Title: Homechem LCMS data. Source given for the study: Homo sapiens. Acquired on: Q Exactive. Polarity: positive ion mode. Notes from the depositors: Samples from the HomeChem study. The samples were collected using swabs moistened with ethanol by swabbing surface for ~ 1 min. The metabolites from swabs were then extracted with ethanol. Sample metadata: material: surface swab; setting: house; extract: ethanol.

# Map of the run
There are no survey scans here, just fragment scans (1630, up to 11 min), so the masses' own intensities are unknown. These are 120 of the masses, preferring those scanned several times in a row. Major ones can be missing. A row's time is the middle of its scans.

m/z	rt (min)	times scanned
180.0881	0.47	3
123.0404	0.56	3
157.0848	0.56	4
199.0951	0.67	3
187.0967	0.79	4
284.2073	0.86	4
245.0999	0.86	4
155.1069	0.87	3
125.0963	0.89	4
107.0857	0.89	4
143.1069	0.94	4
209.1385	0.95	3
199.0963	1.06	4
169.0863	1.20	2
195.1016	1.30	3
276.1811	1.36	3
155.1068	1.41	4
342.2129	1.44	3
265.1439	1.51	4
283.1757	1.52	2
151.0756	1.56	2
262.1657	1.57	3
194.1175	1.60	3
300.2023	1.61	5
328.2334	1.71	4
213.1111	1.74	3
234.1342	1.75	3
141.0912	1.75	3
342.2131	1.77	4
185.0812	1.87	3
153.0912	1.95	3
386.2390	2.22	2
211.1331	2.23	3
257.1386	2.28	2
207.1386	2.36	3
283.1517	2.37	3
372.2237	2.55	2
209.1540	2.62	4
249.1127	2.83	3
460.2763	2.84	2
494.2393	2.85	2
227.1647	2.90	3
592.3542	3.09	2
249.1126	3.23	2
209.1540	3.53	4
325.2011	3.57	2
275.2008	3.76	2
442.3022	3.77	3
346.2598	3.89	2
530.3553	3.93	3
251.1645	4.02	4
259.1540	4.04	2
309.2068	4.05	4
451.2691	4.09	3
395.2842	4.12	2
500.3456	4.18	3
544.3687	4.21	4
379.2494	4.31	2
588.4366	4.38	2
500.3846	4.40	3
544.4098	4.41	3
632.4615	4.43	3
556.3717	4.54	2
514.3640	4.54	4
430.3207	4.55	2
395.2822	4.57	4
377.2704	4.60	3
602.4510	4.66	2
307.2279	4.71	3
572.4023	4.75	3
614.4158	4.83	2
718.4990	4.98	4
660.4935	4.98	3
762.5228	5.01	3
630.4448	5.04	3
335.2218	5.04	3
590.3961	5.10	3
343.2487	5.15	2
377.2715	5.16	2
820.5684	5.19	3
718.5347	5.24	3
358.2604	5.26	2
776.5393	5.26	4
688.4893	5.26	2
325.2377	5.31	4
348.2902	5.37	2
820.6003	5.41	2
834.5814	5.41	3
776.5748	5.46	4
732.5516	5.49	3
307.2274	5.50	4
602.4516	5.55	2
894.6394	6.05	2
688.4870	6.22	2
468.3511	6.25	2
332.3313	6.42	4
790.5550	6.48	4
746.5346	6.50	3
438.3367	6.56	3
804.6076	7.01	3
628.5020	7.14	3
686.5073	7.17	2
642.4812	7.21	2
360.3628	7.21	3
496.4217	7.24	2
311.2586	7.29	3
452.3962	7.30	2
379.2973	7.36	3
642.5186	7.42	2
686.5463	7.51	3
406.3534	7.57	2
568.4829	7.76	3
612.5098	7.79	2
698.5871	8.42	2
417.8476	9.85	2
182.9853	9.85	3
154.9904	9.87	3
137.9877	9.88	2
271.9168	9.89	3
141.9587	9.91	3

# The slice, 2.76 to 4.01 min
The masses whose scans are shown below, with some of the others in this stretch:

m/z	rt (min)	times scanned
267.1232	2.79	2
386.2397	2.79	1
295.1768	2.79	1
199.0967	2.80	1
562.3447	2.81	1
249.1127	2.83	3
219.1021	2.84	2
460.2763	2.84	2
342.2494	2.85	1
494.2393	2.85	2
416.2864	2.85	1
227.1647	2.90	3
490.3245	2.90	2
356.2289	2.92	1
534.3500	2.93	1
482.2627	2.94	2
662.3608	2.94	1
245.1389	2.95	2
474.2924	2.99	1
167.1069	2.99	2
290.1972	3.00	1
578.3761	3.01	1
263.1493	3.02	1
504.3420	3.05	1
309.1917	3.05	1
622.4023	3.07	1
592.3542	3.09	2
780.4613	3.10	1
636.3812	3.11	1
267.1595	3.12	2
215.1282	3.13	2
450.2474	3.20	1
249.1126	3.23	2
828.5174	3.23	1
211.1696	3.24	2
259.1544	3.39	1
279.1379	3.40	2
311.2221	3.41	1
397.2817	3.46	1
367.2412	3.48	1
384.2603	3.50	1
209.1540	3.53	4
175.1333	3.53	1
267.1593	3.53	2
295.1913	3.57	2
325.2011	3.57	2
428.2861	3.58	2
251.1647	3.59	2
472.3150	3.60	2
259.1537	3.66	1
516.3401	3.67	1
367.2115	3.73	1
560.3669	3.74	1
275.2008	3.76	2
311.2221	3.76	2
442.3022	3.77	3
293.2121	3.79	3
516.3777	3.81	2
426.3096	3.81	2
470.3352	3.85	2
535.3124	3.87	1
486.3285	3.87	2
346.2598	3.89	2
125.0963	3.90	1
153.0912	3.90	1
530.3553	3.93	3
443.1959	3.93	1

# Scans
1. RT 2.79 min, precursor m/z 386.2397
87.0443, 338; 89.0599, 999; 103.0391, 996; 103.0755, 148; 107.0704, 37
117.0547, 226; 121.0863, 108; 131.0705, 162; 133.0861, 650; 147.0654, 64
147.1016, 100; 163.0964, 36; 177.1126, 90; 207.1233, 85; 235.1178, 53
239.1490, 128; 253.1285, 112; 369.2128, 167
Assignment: Likely formula C16H32O9 ([M+NH4]+, ion C16H36NO9+).
Possible structures for C16H32O9 [M+NH4]+ (probability):
  COCCOCCOCCOCCOCCOCCOCC(=O)OC: 0.50
  COCCOCCOCCOCCOCCOCCOCCC(=O)O: 0.08
  not listed: 0.42
Peak assignments:
  87.0443 C4H7O2+
  89.0599 C4H9O2+
  103.0391 C4H7O3+
  103.0755 C5H11O2+
  117.0547 C5H9O3+
  121.0863 C5H13O3+
  131.0705 C6H11O3+
  147.0654 C6H11O4+
  147.1016 C7H15O3+
  177.1126 C8H17O4+
  207.1233 C9H19O5+
  239.1490 C10H23O6+
  253.1285 C10H21O7+
  369.2128 C16H33O9+

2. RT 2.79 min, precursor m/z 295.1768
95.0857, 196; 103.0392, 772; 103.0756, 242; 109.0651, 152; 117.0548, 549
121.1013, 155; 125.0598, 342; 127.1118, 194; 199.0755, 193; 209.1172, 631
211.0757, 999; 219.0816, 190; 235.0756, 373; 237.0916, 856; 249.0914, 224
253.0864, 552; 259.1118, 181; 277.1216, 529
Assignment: Small ions: 127.1118 C8H15O+, 121.1013 C9H13+, 117.0548 C5H9O3+, 109.0651 C7H9O+, 103.0756 C5H11O2+, 103.0392 C4H7O3+, 95.0857 C7H11+.

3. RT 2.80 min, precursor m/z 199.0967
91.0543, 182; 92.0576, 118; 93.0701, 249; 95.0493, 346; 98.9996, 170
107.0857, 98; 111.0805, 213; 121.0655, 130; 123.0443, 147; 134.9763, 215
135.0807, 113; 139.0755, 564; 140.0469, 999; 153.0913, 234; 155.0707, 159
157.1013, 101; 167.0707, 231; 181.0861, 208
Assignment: Ion formula probably C10H15O4+. This ion alone may not settle the call.
Peak assignments:
  91.0543 C7H7+
  93.0701 C7H9+
  95.0493 C6H7O+
  107.0857 C8H11+
  111.0805 C7H11O+
  121.0655 C8H9O+
  123.0443 C7H7O2+
  135.0807 C9H11O+
  139.0755 C8H11O2+
  140.0469 C7H8O3+•
  153.0913 C9H13O2+
  155.0707 C8H11O3+
  167.0707 C9H11O3+
  181.0861 C10H13O3+

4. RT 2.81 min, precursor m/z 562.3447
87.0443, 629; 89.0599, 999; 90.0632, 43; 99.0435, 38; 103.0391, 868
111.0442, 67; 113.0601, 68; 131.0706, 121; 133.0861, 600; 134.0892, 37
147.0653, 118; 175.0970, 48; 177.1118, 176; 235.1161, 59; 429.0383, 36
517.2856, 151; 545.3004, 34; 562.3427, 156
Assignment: Likely formula C24H48O13 ([M+NH4]+, ion C24H52NO13+). Class: Carboxylic acids and derivatives.
Possible structures for C24H48O13 [M+NH4]+ (probability):
  CCOC(=O)COCCOCCOCCOCCOCCOCCOCCOCCOCCOCCO (in silico): 0.19
  COC(=O)CCOCCOCCOCCOCCOCCOCCOCCOCCOCCOCCO: 0.03
  not listed: 0.78
Peak assignments:
  87.0443 C4H7O2+
  89.0599 C4H9O2+
  103.0391 C4H7O3+
  111.0442 C6H7O2+
  113.0601 C6H9O2+
  131.0706 C6H11O3+
  147.0653 C6H11O4+
  175.0970 C8H15O4+
  177.1118 C8H17O4+
  517.2856 C22H45O13+
  562.3427 C24H52NO13+ (precursor)

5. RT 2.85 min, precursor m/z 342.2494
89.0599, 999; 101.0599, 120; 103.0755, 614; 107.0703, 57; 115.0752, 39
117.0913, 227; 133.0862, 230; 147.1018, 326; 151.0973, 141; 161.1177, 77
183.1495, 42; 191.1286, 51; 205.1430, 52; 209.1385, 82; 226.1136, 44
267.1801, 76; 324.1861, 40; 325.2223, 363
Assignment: Likely formula C15H32O7 ([M+NH4]+, ion C15H36NO7+). Class: Organooxygen compounds.
Peak assignments:
  89.0599 C4H9O2+
  101.0599 C5H9O2+
  103.0755 C5H11O2+
  107.0703 C4H11O3+
  117.0913 C6H13O2+
  147.1018 C7H15O3+
  151.0973 C6H15O4+
  161.1177 C8H17O3+
  209.1385 C9H21O5+
  267.1801 C12H27O6+
  325.2223 C15H33O7+

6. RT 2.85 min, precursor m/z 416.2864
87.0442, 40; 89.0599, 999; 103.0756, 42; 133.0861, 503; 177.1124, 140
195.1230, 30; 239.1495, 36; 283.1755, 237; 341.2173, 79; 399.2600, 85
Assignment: Likely formula C18H38O9 ([M+NH4]+, ion C18H42NO9+).
Possible structures for C18H38O9 [M+NH4]+ (probability):
  CC(O)COC(C)COCCOCCOCCOCCOCCOCCO (in silico): 0.13
  COCCOCCOCCOCCOCCOCCOCCOCCCO: 0.05
  COCCOCCOCCOCCOCCOCCOCCOCCOC: 0.05
  CC(CO)OCC(C)OCCOCCOCCOCCOCCOCCO (in silico): 0.03
  not listed: 0.74
Peak assignments:
  89.0599 C4H9O2+
  103.0756 C5H11O2+
  177.1124 C8H17O4+
  283.1755 C12H27O7+
  341.2173 C15H33O8+
  399.2600 C18H39O9+

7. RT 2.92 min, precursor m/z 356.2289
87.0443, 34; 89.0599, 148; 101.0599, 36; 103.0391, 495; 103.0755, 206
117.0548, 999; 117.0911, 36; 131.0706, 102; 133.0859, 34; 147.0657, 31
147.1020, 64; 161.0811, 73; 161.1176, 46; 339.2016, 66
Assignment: Likely formula C15H30O8 ([M+NH4]+, ion C15H34NO8+).
Possible structures for C15H30O8 [M+NH4]+ (probability):
  CCOCCOCCOCCOCCOCCOCC(=O)OC: 0.18
  COCCOCCOCCOCCOCCOCCC(=O)OC: 0.09
  CCOC(=O)COCCOCCOCCOCCOCCOC: 0.03
  not listed: 0.70
Peak assignments:
  89.0599 C4H9O2+
  103.0391 C4H7O3+
  103.0755 C5H11O2+
  117.0548 C5H9O3+
  131.0706 C6H11O3+
  147.1020 C7H15O3+
  161.0811 C7H13O4+
  161.1176 C8H17O3+
  339.2016 C15H31O8+

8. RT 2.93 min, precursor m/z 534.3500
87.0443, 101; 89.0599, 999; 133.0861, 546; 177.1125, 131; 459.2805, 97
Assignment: Likely formula C23H48O12 ([M+NH4]+, ion C23H52NO12+). Class: Organooxygen compounds.
Peak assignments:
  87.0443 C4H7O2+
  89.0599 C4H9O2+
  177.1125 C8H17O4+
  459.2805 C20H43O11+

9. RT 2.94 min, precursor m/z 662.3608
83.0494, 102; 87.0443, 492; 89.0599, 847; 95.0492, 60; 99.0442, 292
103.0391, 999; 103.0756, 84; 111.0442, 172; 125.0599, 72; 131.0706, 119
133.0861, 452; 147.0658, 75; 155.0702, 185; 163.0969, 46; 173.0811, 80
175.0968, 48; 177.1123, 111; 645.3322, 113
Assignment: Likely formula C28H52O16 ([M+NH4]+, ion C28H56NO16+).
Peak assignments:
  83.0494 C5H7O+
  87.0443 C4H7O2+
  89.0599 C4H9O2+
  95.0492 C6H7O+
  99.0442 C5H7O2+
  103.0391 C4H7O3+
  103.0756 C5H11O2+
  111.0442 C6H7O2+
  125.0599 C7H9O2+
  131.0706 C6H11O3+
  147.0658 C6H11O4+
  155.0702 C8H11O3+
  163.0969 C7H15O4+
  173.0811 C8H13O4+
  175.0968 C8H15O4+
  177.1123 C8H17O4+
  645.3322 C28H53O16+

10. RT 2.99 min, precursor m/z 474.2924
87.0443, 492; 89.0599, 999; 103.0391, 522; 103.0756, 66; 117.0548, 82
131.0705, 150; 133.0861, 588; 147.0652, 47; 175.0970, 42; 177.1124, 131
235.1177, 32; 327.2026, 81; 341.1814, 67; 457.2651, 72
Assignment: Likely formula C20H40O11 ([M+NH4]+, ion C20H44NO11+).
Possible structures for C20H40O11 [M+NH4]+ (probability):
  CCOC(=O)COCCOCCOCCOCCOCCOCCOCCOCCO (in silico): 0.19
  not listed: 0.81
Peak assignments:
  87.0443 C4H7O2+
  89.0599 C4H9O2+
  103.0391 C4H7O3+
  103.0756 C5H11O2+
  117.0548 C5H9O3+
  131.0705 C6H11O3+
  147.0652 C6H11O4+
  175.0970 C8H15O4+
  177.1124 C8H17O4+
  327.2026 C14H31O8+
  341.1814 C14H29O9+
  457.2651 C20H41O11+

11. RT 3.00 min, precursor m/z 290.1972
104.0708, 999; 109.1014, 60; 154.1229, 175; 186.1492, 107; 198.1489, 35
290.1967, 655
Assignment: Ion formula probably C14H28NO5+. This ion alone may not settle the call.
Peak assignments:
  104.0708 C4H10NO2+
  109.1014 C8H13+
  154.1229 C9H16NO+
  186.1492 C10H20NO2+
  290.1967 C14H28NO5+ (precursor)

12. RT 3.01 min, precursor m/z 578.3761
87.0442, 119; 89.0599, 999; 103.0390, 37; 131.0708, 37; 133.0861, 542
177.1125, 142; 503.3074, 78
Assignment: Likely formula C25H52O13 ([M+NH4]+, ion C25H56NO13+). Class: Organooxygen compounds.
Peak assignments:
  87.0442 C4H7O2+
  89.0599 C4H9O2+
  177.1125 C8H17O4+
  503.3074 C22H47O12+

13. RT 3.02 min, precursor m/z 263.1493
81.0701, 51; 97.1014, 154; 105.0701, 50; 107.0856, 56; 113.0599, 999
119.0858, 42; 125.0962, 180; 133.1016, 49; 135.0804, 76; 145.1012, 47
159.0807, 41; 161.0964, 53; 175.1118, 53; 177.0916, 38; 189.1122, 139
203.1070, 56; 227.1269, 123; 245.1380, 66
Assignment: Likely formula C12H22O6 ([M+H]+, ion C12H23O6+).
Peak assignments:
  81.0701 C6H9+
  97.1014 C7H13+
  105.0701 C8H9+
  107.0856 C8H11+
  113.0599 C6H9O2+
  119.0858 C9H11+
  125.0962 C8H13O+
  135.0804 C9H11O+
  145.1012 C11H13+
  159.0807 C11H11O+
  161.0964 C11H13O+
  189.1122 C9H17O4+
  245.1380 C12H21O5+

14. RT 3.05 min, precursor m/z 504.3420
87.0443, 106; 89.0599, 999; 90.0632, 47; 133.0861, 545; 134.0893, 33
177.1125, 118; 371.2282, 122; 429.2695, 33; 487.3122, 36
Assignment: Small ions: 89.0599 C4H9O2+, 87.0443 C4H7O2+. Possible markers: 89.0599 (polyethylene glycol unit). Tentative formulas, best first: C24H52NNaO6P+, score 0.15.

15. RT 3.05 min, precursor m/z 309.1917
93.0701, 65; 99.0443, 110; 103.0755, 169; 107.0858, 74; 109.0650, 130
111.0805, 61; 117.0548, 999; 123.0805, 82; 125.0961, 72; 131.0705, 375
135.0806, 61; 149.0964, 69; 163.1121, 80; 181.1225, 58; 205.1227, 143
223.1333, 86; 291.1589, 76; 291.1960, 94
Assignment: Tentative formulas, best first: C14H29O7+, score 0.75. The first would be C14H28O7 as [M+H]+. Assuming C14H29O7+: fragments: 223.1333 C13H19O3+, 205.1227 C13H17O2+, 181.1225 C11H17O2+, 163.1121 C11H15O+, 149.0964 C10H13O+, 135.0806 C9H11O+, 131.0705 C6H11O3+, 125.0961 C8H13O+, 123.0805 C8H11O+, 117.0548 C5H9O3+, 111.0805 C7H11O+, 109.0650 C7H9O+, 107.0858 C8H11+, 103.0755 C5H11O2+, 99.0443 C5H7O2+, 93.0701 C7H9+.

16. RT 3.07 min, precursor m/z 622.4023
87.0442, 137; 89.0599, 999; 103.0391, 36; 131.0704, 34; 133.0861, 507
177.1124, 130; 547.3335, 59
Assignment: Likely formula C27H56O14 ([M+NH4]+, ion C27H60NO14+). Class: Organooxygen compounds.
Peak assignments:
  87.0442 C4H7O2+
  89.0599 C4H9O2+
  177.1124 C8H17O4+
  547.3335 C24H51O13+

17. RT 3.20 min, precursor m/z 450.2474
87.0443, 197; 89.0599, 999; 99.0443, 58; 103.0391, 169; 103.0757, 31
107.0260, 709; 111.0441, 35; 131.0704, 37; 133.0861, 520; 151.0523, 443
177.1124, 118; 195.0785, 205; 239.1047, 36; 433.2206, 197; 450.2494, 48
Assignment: [M+NH4]+ of C18H37ClO9, probably OCCOCCOCCOCCOCCOCCOCCOCCOCCCl. Class: Organooxygen compounds.
Possible structures for C18H37ClO9 [M+NH4]+ (probability):
  OCCOCCOCCOCCOCCOCCOCCOCCOCCCl: 0.76
  not listed: 0.24
Peak assignments:
  87.0443 C4H7O2+
  89.0599 C4H9O2+ (piece *CCOCCO)
  99.0443 C5H7O2+
  103.0391 C4H7O3+
  107.0260 C4H8ClO+ (piece *CCOCCCl)
  151.0523 C6H12ClO2+ (piece *CCOCCOCCCl)
  177.1124 C8H17O4+ (piece *CCOCCOCCOCCO)
  195.0785 C8H16ClO3+ (piece *CCOCCOCCOCCCl)
  433.2206 C18H38ClO9+
  450.2494 C18H41ClNO9+ (precursor)

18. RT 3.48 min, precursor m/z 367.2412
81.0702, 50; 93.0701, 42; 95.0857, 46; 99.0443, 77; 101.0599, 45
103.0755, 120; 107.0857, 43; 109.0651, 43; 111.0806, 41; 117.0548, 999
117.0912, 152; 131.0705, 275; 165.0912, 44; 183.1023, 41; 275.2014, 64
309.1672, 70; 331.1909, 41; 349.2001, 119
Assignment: Small ions: 131.0705 C6H11O3+, 117.0912 C6H13O2+, 117.0548 C5H9O3+, 103.0755 C5H11O2+, 99.0443 C5H7O2+, 81.0702 C6H9+.

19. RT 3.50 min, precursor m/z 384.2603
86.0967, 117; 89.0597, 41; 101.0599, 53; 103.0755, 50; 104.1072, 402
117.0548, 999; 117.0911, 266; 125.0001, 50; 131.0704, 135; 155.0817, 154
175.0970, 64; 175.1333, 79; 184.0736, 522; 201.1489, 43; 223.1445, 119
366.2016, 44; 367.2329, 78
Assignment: Small ions: 155.0817 C7H11N2O2+, 131.0704 C6H11O3+, 117.0911 C6H13O2+, 117.0548 C5H9O3+, 104.1072 C5H14NO+, 103.0755 C5H11O2+, 101.0599 C5H9O2+, 86.0967 C5H12N+. Possible markers: 104.1072 (choline).

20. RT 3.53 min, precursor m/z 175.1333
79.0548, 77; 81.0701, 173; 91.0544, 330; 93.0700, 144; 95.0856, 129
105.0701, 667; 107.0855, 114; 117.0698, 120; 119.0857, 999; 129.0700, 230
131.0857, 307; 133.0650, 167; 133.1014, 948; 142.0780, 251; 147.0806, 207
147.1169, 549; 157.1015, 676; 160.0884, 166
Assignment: Likely formula C9H18O3 ([M+H]+, ion C9H19O3+).

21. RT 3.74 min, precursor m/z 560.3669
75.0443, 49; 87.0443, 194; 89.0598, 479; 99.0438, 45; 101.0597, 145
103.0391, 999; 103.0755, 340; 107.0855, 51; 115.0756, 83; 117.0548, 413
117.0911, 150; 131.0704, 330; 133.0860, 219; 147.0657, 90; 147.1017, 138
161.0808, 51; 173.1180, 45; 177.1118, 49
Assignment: Ion formula probably C25H54NO12+.
Possible structures for C25H50O12 [M+NH4]+ (probability):
  CCCCOCCOCCOCCOCCOCCOCCOCCOCCOCCOCC(=O)OC: 0.19
  COCCOCCOCCOCCOCCOCCOCCOCCOCCOCC(=O)OC(C)(C)C: 0.18
  not listed: 0.63
Peak assignments:
  75.0443 C3H7O2+
  87.0443 C4H7O2+
  89.0598 C4H9O2+
  99.0438 C5H7O2+
  101.0597 C5H9O2+
  103.0391 C4H7O3+
  103.0755 C5H11O2+
  107.0855 C8H11+
  115.0756 C6H11O2+
  117.0548 C5H9O3+
  117.0911 C6H13O2+
  131.0704 C6H11O3+
  147.0657 C6H11O4+
  147.1017 C7H15O3+
  161.0808 C7H13O4+
  173.1180 C9H17O3+
  177.1118 C8H17O4+

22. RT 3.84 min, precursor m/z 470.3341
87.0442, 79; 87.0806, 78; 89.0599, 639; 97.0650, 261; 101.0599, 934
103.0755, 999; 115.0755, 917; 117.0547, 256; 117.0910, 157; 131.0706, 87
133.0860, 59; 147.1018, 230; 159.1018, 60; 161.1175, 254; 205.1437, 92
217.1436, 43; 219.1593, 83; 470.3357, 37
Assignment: Small ions: 161.1175 C8H17O3+, 159.1018 C8H15O3+, 147.1018 C7H15O3+, 131.0706 C6H11O3+, 117.0910 C6H13O2+, 117.0547 C5H9O3+, 115.0755 C6H11O2+, 103.0755 C5H11O2+, 101.0599 C5H9O2+, 97.0650 C6H9O+, 89.0599 C4H9O2+, 87.0806 C5H11O+, 87.0442 C4H7O2+. Possible markers: 89.0599 (polyethylene glycol unit).

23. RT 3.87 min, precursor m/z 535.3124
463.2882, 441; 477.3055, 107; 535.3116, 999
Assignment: Ion formula probably C24H48NaO11+. This ion alone may not settle the call.
Peak assignments:
  463.2882 C21H44NaO9+
  535.3116 C24H48NaO11+ (precursor)

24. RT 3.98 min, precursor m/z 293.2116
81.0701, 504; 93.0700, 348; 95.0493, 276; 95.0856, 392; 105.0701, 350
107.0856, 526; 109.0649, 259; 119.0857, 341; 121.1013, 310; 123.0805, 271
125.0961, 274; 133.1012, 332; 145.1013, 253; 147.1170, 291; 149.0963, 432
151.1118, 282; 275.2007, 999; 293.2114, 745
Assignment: Composition C18H29O3+; not identified further. Class: Fatty Acyls.
Peak assignments:
  81.0701 C6H9+
  93.0700 C7H9+
  95.0493 C6H7O+
  95.0856 C7H11+
  105.0701 C8H9+
  107.0856 C8H11+
  109.0649 C7H9O+
  119.0857 C9H11+
  121.1013 C9H13+
  123.0805 C8H11O+
  125.0961 C8H13O+
  145.1013 C11H13+
  147.1170 C11H15+
  149.0963 C10H13O+
  151.1118 C10H15O+
  275.2007 C18H27O2+
  293.2114 C18H29O3+ (precursor)

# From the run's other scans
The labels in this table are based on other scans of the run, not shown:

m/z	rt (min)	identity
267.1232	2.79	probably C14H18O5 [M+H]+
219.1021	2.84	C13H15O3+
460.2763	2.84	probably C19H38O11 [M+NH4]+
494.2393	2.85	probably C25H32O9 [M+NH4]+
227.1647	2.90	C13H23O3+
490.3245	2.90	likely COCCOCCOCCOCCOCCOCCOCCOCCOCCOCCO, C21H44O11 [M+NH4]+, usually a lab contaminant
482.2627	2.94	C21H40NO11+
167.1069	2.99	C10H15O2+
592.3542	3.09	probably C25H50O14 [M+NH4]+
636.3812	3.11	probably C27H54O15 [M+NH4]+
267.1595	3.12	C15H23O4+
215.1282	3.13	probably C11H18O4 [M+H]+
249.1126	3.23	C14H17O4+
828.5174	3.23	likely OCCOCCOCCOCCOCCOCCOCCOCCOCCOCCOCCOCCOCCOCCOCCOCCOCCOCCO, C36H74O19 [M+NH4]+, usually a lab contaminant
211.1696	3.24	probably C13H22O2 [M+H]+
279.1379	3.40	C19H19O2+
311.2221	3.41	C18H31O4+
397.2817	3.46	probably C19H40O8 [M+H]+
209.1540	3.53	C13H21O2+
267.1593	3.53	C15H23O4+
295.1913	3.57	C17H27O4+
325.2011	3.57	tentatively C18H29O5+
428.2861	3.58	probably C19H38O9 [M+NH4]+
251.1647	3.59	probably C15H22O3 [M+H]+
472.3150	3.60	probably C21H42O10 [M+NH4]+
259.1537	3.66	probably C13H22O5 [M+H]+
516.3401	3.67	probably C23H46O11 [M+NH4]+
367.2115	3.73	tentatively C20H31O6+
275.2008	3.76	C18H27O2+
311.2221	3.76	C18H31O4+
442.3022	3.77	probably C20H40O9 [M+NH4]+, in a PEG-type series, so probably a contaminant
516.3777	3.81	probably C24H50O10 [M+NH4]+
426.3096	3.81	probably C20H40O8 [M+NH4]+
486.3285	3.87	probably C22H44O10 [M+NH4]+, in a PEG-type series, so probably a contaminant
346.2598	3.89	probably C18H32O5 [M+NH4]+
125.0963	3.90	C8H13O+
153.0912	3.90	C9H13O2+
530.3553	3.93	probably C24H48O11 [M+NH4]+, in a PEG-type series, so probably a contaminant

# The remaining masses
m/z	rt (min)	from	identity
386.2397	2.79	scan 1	probably C16H32O9 [M+NH4]+, in a PEG-type series, so probably a contaminant
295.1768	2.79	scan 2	unlabelled
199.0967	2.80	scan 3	tentatively C10H15O4+
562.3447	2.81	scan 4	probably C24H48O13 [M+NH4]+, in a PEG-type series, so probably a contaminant
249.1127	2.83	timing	probably [M+H-H2O]+ of the molecule that gives 267.1232 (C14H18O5)
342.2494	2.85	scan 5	probably C15H32O7 [M+NH4]+
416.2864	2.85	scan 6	probably C18H38O9 [M+NH4]+
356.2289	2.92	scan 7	probably C15H30O8 [M+NH4]+
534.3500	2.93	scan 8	probably C23H48O12 [M+NH4]+, in a PEG-type series, so probably a contaminant
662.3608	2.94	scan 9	probably C28H52O16 [M+NH4]+
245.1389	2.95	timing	probably [M+H-H2O]+ of the molecule that gives 263.1493 (C12H22O6)
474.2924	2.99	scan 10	probably C20H40O11 [M+NH4]+, in a PEG-type series, so probably a contaminant
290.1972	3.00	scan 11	tentatively C14H28NO5+
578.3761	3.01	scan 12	probably C25H52O13 [M+NH4]+, in a PEG-type series, so probably a contaminant
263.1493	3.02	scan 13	probably C12H22O6 [M+H]+
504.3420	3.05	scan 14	unlabelled
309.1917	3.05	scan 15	unlabelled
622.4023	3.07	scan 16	probably C27H56O14 [M+NH4]+, in a PEG-type series, so probably a contaminant
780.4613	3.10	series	likely an ethoxylated polymer, in a series 44.026 Da apart in neutral mass
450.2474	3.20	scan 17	likely OCCOCCOCCOCCOCCOCCOCCOCCOCCCl, C18H37ClO9 [M+NH4]+, usually a lab contaminant
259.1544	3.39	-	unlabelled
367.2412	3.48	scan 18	unlabelled
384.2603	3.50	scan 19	unlabelled
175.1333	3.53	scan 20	probably C9H18O3 [M+H]+
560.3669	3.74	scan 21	tentatively C25H54NO12+
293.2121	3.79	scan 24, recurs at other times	C18H29O3+ (perhaps background, or a peak's tail)
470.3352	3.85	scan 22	unlabelled
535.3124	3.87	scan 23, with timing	probably [M+Na]+ of the molecule that gives 530.3553 (C24H48O11), in a PEG-type series, so probably a contaminant
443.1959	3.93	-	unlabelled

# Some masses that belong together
- At 2.79 min, 2 masses probably come from one molecule, C14H18O5: 267.1232 [M+H]+ and 249.1127 [M+H-H2O]+.
- At 3.02 min, 2 masses probably come from one molecule, C12H22O6: 263.1493 [M+H]+ and 245.1389 [M+H-H2O]+.
- At 3.93 min, 2 masses probably come from one molecule, C24H48O11, in a PEG-type series, so probably a contaminant: 530.3553 [M+NH4]+ and 535.3124 [M+Na]+.